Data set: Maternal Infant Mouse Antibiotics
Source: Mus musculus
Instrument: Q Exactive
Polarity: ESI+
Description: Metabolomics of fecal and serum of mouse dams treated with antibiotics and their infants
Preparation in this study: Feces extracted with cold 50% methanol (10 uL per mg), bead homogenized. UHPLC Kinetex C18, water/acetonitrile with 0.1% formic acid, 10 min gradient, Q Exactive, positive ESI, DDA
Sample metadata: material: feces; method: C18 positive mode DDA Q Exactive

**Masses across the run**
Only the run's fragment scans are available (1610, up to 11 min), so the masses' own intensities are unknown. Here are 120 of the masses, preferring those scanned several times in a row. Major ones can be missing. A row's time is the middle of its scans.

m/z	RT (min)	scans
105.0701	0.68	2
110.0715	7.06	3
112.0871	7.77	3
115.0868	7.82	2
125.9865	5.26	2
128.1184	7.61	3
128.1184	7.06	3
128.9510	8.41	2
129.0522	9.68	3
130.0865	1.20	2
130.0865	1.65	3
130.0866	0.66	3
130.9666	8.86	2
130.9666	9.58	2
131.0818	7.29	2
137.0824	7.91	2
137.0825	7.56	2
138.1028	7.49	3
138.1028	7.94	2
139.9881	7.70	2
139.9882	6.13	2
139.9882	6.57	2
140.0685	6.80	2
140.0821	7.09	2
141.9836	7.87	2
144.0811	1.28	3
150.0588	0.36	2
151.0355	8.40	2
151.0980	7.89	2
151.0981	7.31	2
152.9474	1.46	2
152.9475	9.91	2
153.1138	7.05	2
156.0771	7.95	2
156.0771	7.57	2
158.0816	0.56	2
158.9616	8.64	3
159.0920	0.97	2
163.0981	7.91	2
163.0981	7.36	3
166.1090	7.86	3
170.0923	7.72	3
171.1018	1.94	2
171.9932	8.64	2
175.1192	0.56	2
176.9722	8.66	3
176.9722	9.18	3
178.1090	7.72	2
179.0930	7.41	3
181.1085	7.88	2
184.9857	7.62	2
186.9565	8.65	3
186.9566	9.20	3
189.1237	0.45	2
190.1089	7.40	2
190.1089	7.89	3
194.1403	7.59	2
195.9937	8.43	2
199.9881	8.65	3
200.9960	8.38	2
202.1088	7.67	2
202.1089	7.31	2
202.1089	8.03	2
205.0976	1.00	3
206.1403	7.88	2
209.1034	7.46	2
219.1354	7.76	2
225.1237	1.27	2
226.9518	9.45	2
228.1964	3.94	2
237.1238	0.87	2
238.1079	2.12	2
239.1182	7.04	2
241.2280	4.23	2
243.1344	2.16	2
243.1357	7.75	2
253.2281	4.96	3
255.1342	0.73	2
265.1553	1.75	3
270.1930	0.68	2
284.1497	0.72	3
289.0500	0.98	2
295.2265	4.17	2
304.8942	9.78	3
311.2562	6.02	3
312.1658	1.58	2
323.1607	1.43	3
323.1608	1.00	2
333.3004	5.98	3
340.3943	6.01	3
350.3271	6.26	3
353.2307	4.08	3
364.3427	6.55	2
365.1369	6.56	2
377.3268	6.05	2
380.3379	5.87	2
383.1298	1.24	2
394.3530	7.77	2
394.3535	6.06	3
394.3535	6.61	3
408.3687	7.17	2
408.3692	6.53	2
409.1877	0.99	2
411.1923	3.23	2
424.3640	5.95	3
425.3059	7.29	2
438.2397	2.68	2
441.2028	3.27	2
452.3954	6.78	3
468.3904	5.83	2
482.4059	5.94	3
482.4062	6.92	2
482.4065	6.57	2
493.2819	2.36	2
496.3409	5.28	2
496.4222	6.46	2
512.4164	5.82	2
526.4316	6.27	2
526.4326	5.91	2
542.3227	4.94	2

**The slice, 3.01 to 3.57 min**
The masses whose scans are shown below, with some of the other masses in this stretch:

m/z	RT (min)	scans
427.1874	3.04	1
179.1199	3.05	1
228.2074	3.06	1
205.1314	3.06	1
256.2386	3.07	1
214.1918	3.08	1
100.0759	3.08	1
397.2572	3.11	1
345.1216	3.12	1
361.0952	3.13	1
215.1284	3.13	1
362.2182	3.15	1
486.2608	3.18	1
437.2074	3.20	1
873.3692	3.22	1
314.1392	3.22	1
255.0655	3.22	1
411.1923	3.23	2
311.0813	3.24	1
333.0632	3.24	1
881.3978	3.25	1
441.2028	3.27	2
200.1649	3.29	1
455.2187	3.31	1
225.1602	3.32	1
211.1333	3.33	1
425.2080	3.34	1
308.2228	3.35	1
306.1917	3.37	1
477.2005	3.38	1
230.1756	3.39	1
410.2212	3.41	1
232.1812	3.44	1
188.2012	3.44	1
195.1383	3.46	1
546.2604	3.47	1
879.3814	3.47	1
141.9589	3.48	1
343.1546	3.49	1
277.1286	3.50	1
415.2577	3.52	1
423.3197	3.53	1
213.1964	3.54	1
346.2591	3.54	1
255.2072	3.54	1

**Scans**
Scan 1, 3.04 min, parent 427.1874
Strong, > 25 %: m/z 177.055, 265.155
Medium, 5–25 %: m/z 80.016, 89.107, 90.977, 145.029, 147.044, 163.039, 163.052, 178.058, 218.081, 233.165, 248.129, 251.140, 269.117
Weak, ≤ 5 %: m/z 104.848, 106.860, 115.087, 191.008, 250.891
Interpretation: Ion C23H27N2O6+, likely [M+H]+ of C23H26N2O6; structure open. Class: Phenols.
Ranked candidates for C23H26N2O6 [M+H]+: COc1cc(C=CC(=O)NCCCCNC(=O)C=Cc2ccc(O)c(O)c2)ccc1O (in silico), p=0.20; other, p=0.80
Peak assignments: 269.117 C17H17O3+; 265.155 C14H21N2O3+; 251.140 C13H19N2O3+; 248.129 C14H18NO3+; 233.165 C14H21N2O+; 218.081 C12H12NO3+; 177.055 C10H9O3+; 163.039 C9H7O3+; 147.044 C9H7O2+; 145.029 C9H5O2+; 115.087 C5H11N2O+; 89.107 C4H13N2+

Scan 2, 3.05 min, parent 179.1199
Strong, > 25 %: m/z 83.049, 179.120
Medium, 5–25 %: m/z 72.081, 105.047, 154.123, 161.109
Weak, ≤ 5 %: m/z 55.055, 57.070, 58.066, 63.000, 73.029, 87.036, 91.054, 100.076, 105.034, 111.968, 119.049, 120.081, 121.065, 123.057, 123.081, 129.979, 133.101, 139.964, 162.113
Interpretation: Precursor loses H2O to 161.109. Fragments with one fitting formula: 100.076 C5H10NO+, 83.049 C5H7O+, 72.081 C4H10N+.

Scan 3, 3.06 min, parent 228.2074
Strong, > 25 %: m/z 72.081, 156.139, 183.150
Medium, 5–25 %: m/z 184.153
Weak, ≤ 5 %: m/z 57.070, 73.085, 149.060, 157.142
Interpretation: Composition C12H26N3O+; not identified further.
Peak assignments: 183.150 C10H19N2O+; 156.139 C9H18NO+; 72.081 C4H10N+

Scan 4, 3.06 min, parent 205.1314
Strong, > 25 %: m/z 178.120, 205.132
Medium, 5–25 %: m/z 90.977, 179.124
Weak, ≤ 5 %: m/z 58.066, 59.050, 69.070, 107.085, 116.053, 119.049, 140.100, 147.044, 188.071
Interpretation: Composition C10H18N2NaO+; not identified further.
Peak assignments: 205.132 precursor; 178.120 C9H17NNaO+; 69.070 C5H9+

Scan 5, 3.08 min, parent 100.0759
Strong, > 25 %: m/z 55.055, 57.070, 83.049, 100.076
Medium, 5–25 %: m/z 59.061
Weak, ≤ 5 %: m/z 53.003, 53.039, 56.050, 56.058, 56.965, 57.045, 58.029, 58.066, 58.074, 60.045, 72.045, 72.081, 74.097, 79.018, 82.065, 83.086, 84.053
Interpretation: Composition C5H10NO+; not identified further.
Peak assignments: 100.076 precursor; 83.049 C5H7O+; 82.065 C5H8N+; 72.081 C4H10N+; 60.045 C2H6NO+; 57.070 C4H9+; 56.050 C3H6N+; 55.055 C4H7+

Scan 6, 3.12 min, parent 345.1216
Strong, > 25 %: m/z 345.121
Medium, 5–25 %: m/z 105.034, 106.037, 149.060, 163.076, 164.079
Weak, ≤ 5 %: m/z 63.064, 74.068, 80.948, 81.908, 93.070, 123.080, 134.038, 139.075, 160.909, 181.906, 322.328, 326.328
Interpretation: Likely N-(p-Coumaroyl) serotonin, O=C(C=Cc1ccc(O)cc1)NCCc1c[nH]c2ccc(O)cc12 (C19H18N2O3, [M+Na]+). This ion alone may not settle the call.
Peak assignments: 345.121 precursor; 163.076 C10H11O2+; 149.060 C9H9O2+; 139.075 C8H11O2+; 123.080 C8H11O+; 105.034 C7H5O+; 93.070 C7H9+

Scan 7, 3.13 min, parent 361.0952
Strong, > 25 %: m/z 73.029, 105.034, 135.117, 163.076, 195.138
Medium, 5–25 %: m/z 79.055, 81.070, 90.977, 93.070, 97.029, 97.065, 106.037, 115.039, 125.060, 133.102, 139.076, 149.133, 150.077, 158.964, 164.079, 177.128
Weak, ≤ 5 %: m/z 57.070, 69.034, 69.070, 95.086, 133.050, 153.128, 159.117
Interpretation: Elutes with scan 6, and together they fit one molecule, C19H18N2O3, as [M+Na]+ there and [M+K]+ here. From this scan alone: Formula candidates: C15H21O8S+ 0.16. Fragments with one fitting formula: 150.077 C5H12NO4+, 149.133 C11H17+, 139.076 C8H11O2+, 135.117 C10H15+, 133.102 C10H13+, 125.060 C7H9O2+, 115.039 C5H7O3+, 97.065 C6H9O+, 97.029 C5H5O2+, 93.070 C7H9+, 81.070 C6H9+, 79.055 C6H7+, 73.029 C3H5O2+.

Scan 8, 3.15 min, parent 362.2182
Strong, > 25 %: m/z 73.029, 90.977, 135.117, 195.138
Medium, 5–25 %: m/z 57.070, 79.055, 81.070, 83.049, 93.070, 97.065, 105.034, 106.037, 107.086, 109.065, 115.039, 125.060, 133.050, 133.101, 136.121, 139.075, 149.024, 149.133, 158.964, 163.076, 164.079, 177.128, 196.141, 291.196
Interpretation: Ion C17H32NO7+, likely [M+NH4]+ of C17H28O7; structure open.
Ranked candidates for C17H28O7 [M+NH4]+: CCC=CCC1C(CC(=O)O)CCC1OC1OCC(O)C(O)C1O (in silico), p=0.12; other, p=0.88
Peak assignments: 195.138 C12H19O2+; 177.128 C12H17O+; 163.076 C10H11O2+; 149.133 C11H17+; 149.024 C8H5O3+; 139.075 C8H11O2+; 135.117 C10H15+; 133.101 C10H13+; 133.050 C5H9O4+; 125.060 C7H9O2+; 115.039 C5H7O3+; 109.065 C7H9O+; 107.086 C8H11+; 105.034 C7H5O+; 97.065 C6H9O+; 93.070 C7H9+; 83.049 C5H7O+; 81.070 C6H9+; 79.055 C6H7+; 73.029 C3H5O2+; 57.070 C4H9+

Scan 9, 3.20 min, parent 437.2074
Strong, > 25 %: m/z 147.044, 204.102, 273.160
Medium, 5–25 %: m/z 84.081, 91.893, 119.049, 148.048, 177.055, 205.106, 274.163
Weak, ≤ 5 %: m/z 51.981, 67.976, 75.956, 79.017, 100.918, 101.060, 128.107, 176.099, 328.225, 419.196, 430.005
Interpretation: Ion C25H29N2O5+, likely [M+H]+ of C25H28N2O5; structure open.
Peak assignments: 419.196 C25H27N2O4+; 273.160 C16H21N2O2+; 204.102 C12H14NO2+; 177.055 C10H9O3+; 147.044 C9H7O2+; 119.049 C8H7O+; 84.081 C5H10N+

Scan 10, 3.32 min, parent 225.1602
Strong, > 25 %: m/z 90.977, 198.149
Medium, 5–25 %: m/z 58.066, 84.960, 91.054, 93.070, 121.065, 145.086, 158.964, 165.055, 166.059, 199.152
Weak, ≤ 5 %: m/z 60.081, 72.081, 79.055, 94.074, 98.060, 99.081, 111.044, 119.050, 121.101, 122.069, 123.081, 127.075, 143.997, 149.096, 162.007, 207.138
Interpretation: Precursor loses HCN to 198.149. Fragments with one fitting formula: 121.065 C8H9O+, 93.070 C7H9+, 91.054 C7H7+, 58.066 C3H8N+.

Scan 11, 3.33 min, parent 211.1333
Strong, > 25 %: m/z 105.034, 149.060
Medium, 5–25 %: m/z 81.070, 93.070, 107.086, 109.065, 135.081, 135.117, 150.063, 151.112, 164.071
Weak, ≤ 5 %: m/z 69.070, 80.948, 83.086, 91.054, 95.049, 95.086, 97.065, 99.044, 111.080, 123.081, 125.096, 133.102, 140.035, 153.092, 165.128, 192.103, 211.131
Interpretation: Composition C12H19O3+; not identified further. This scan alone may not settle the call.
Peak assignments: 211.131 precursor; 153.092 C9H13O2+; 151.112 C10H15O+; 149.060 C9H9O2+; 135.117 C10H15+; 135.081 C9H11O+; 123.081 C8H11O+; 111.080 C7H11O+; 109.065 C7H9O+; 107.086 C8H11+; 105.034 C7H5O+; 97.065 C6H9O+; 95.049 C6H7O+; 93.070 C7H9+; 81.070 C6H9+

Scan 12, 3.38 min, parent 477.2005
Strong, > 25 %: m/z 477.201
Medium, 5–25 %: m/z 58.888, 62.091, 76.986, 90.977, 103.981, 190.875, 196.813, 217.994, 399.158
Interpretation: Composition C25H30N2NaO6+; not identified further. This ion alone may not settle the call.

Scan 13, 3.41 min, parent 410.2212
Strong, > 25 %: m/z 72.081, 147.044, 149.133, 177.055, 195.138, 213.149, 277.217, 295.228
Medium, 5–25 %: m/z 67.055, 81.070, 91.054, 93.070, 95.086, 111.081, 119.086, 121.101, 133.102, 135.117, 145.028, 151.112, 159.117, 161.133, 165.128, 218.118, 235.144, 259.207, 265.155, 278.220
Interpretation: Best ion formula, uncertain: C18H36NO7S+. This scan alone may not settle the call.
Peak assignments: 218.118 C13H16NO2+; 213.149 C12H21O3+; 195.138 C12H19O2+; 177.055 C10H9O3+; 165.128 C11H17O+; 161.133 C12H17+; 159.117 C12H15+; 151.112 C10H15O+; 149.133 C11H17+; 147.044 C9H7O2+; 145.028 C9H5O2+; 135.117 C10H15+; 133.102 C10H13+; 121.101 C9H13+; 119.086 C9H11+; 111.081 C7H11O+; 95.086 C7H11+; 93.070 C7H9+; 91.054 C7H7+; 81.070 C6H9+; 67.055 C5H7+

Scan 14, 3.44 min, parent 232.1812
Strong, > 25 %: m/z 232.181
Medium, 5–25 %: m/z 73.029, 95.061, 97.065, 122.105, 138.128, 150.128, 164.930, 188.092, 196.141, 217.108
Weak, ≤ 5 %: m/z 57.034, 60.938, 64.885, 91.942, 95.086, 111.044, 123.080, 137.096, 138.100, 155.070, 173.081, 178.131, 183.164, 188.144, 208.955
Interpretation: Best ion formula, uncertain: C14H22N3+. This spectrum alone may not be enough to confirm it.

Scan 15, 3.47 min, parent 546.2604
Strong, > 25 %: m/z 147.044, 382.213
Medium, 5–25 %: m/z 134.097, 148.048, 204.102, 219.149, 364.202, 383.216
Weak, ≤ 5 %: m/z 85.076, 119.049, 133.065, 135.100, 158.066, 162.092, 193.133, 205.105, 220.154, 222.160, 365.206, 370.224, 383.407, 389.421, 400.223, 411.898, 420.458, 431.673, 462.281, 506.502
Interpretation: Ion C31H36N3O6+, likely [M+H]+ of C31H35N3O6; structure open.
Peak assignments: 382.213 C22H28N3O3+; 364.202 C22H26N3O2+; 219.149 C13H19N2O+; 204.102 C12H14NO2+; 147.044 C9H7O2+; 134.097 C9H12N+; 119.049 C8H7O+

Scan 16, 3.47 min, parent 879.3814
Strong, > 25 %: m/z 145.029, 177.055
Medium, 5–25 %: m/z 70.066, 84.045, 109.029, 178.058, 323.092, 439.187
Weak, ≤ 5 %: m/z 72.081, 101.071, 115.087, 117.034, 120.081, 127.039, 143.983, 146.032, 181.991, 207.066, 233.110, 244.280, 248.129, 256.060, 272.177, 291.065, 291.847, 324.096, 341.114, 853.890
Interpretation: Fragments with one fitting formula: 109.029 C6H5O2+, 84.045 C4H6NO+, 70.066 C4H8N+.

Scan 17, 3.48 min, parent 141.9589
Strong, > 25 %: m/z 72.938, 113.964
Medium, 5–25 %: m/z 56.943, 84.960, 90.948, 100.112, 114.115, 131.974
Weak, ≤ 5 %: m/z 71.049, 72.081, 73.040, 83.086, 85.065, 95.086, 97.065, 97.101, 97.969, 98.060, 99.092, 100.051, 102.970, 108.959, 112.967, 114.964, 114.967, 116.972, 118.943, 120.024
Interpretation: Likely inorganic or metal-containing ion.

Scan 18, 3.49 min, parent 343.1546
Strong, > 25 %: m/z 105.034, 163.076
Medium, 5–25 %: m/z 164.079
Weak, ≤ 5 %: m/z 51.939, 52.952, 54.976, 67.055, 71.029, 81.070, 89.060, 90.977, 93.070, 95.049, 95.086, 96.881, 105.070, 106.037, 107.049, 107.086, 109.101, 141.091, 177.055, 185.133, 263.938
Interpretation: Tentatively Di(propylene glycol) dibenzoate, CC(COCC(C)OC(=O)c1ccccc1)OC(=O)c1ccccc1 (C20H22O5, [M+H]+).
Ranked candidates for C20H22O5 [M+H]+: Di(propylene glycol) dibenzoate, CC(COCC(C)OC(=O)c1ccccc1)OC(=O)c1ccccc1, p=0.60; 2-(2-benzoyloxypropoxy)propyl benzoate, CC(COC(=O)c1ccccc1)OCC(C)OC(=O)c1ccccc1, p=0.11; 3-(3-benzoyloxypropoxy)propyl benzoate, O=C(OCCCOCCCOC(=O)c1ccccc1)c1ccccc1, p=0.10; 2-(1-benzoyloxypropan-2-yloxy)propyl benzoate, CC(COC(=O)c1ccccc1)OC(C)COC(=O)c1ccccc1, p=0.09; other, p=0.10
Peak assignments: 163.076 C10H11O2+; 105.034 C7H5O+

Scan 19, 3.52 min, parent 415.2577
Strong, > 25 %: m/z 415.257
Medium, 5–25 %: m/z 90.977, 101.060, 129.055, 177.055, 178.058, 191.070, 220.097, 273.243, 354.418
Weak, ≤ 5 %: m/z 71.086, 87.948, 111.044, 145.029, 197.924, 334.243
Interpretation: Best ion formula, uncertain: C22H36N2NaO4+. This ion alone may not settle the call.
Peak assignments: 415.257 precursor; 273.243 C16H33O3+; 220.097 C12H14NO3+; 191.070 C11H11O3+; 177.055 C10H9O3+; 145.029 C9H5O2+; 129.055 C6H9O3+; 111.044 C6H7O2+; 101.060 C5H9O2+; 71.086 C5H11+

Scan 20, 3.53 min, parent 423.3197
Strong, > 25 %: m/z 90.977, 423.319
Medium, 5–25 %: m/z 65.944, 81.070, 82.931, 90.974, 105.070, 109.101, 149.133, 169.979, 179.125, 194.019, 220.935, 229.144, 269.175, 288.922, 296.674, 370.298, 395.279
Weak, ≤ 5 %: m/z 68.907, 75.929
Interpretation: Composition C22H44N2NaO4+; not identified further. This ion alone may not settle the call.

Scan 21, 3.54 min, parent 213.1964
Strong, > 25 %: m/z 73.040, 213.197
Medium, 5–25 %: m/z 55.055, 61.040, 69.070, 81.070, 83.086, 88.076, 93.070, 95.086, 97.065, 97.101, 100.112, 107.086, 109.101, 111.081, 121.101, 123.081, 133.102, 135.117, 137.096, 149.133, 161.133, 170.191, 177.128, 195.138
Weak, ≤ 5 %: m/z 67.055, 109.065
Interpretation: Ion C12H25N2O+, likely [M+H]+ of C12H24N2O; structure open.
Peak assignments: 213.197 precursor; 170.191 C11H24N+; 149.133 C11H17+; 135.117 C10H15+; 121.101 C9H13+; 111.081 C7H11O+; 109.101 C8H13+; 109.065 C7H9O+; 107.086 C8H11+; 100.112 C6H14N+; 97.101 C7H13+; 97.065 C6H9O+; 95.086 C7H11+; 93.070 C7H9+; 88.076 C4H10NO+; 83.086 C6H11+; 81.070 C6H9+; 73.040 C2H5N2O+; 69.070 C5H9+; 67.055 C5H7+; 55.055 C4H7+

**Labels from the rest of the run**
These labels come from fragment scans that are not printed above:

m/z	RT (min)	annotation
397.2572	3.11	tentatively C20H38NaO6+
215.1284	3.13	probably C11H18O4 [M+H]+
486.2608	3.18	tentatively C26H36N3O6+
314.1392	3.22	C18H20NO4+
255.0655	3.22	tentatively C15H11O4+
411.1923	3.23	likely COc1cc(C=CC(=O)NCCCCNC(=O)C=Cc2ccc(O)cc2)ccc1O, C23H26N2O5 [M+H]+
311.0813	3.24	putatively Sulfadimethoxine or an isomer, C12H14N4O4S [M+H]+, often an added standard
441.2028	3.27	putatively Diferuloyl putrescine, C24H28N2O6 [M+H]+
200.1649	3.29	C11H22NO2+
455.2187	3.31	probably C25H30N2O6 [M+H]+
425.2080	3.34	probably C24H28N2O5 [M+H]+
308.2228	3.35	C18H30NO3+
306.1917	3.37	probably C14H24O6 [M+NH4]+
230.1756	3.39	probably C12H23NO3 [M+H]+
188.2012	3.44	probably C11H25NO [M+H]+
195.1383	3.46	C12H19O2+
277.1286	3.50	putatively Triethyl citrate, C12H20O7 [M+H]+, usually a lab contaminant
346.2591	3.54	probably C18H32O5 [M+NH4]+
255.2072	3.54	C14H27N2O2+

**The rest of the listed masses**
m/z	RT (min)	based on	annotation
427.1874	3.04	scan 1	probably C23H26N2O6 [M+H]+
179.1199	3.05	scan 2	not assigned
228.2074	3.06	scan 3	C12H26N3O+
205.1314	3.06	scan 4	C10H18N2NaO+
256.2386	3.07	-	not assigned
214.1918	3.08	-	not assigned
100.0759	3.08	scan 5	C5H10NO+
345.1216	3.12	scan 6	likely N-(p-Coumaroyl) serotonin, C19H18N2O3 [M+Na]+
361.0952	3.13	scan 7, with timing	probably [M+K]+ of the molecule that gives 345.1216 (likely N-(p-Coumaroyl) serotonin)
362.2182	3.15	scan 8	probably C17H28O7 [M+NH4]+
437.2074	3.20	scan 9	probably C25H28N2O5 [M+H]+
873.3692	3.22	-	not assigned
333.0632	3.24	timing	probably [M+Na]+ of the molecule that gives 311.0813 (putatively Sulfadimethoxine or an isomer), often an added standard
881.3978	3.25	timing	probably [2M+H]+ of the molecule that gives 441.2028 (putatively Diferuloyl putrescine)
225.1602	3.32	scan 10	not assigned
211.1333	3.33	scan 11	probably C12H19O3+
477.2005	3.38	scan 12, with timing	probably [M+Na]+ of the molecule that gives 455.2187 (C25H30N2O6)
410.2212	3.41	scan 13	tentatively C18H36NO7S+
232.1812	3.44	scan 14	tentatively C14H22N3+
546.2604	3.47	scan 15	probably C31H35N3O6 [M+H]+
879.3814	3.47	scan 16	not assigned
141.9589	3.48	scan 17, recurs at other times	probably an inorganic or metal-containing ion (perhaps background, or a peak's tail)
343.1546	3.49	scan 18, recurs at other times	tentatively Di(propylene glycol) dibenzoate, C20H22O5 [M+H]+, usually a lab contaminant (perhaps background, or a peak's tail)
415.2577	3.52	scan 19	tentatively C22H36N2NaO4+
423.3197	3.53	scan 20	probably C22H44N2NaO4+
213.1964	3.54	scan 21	probably C12H24N2O [M+H]+

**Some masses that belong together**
- At 3.12 min, 2 masses probably come from one molecule, likely N-(p-Coumaroyl) serotonin (C19H18N2O3): 345.1216 [M+Na]+ and 361.0952 [M+K]+.
- At 3.24 min, 2 masses probably come from one molecule, putatively Sulfadimethoxine or an isomer (C12H14N4O4S), often an added standard: 311.0813 [M+H]+ and 333.0632 [M+Na]+.
- At 3.27 min, 2 masses probably come from one molecule, putatively Diferuloyl putrescine (C24H28N2O6): 441.2028 [M+H]+ and 881.3978 [2M+H]+.
- At 3.31 min, 2 masses probably come from one molecule, C25H30N2O6: 455.2187 [M+H]+ and 477.2005 [M+Na]+.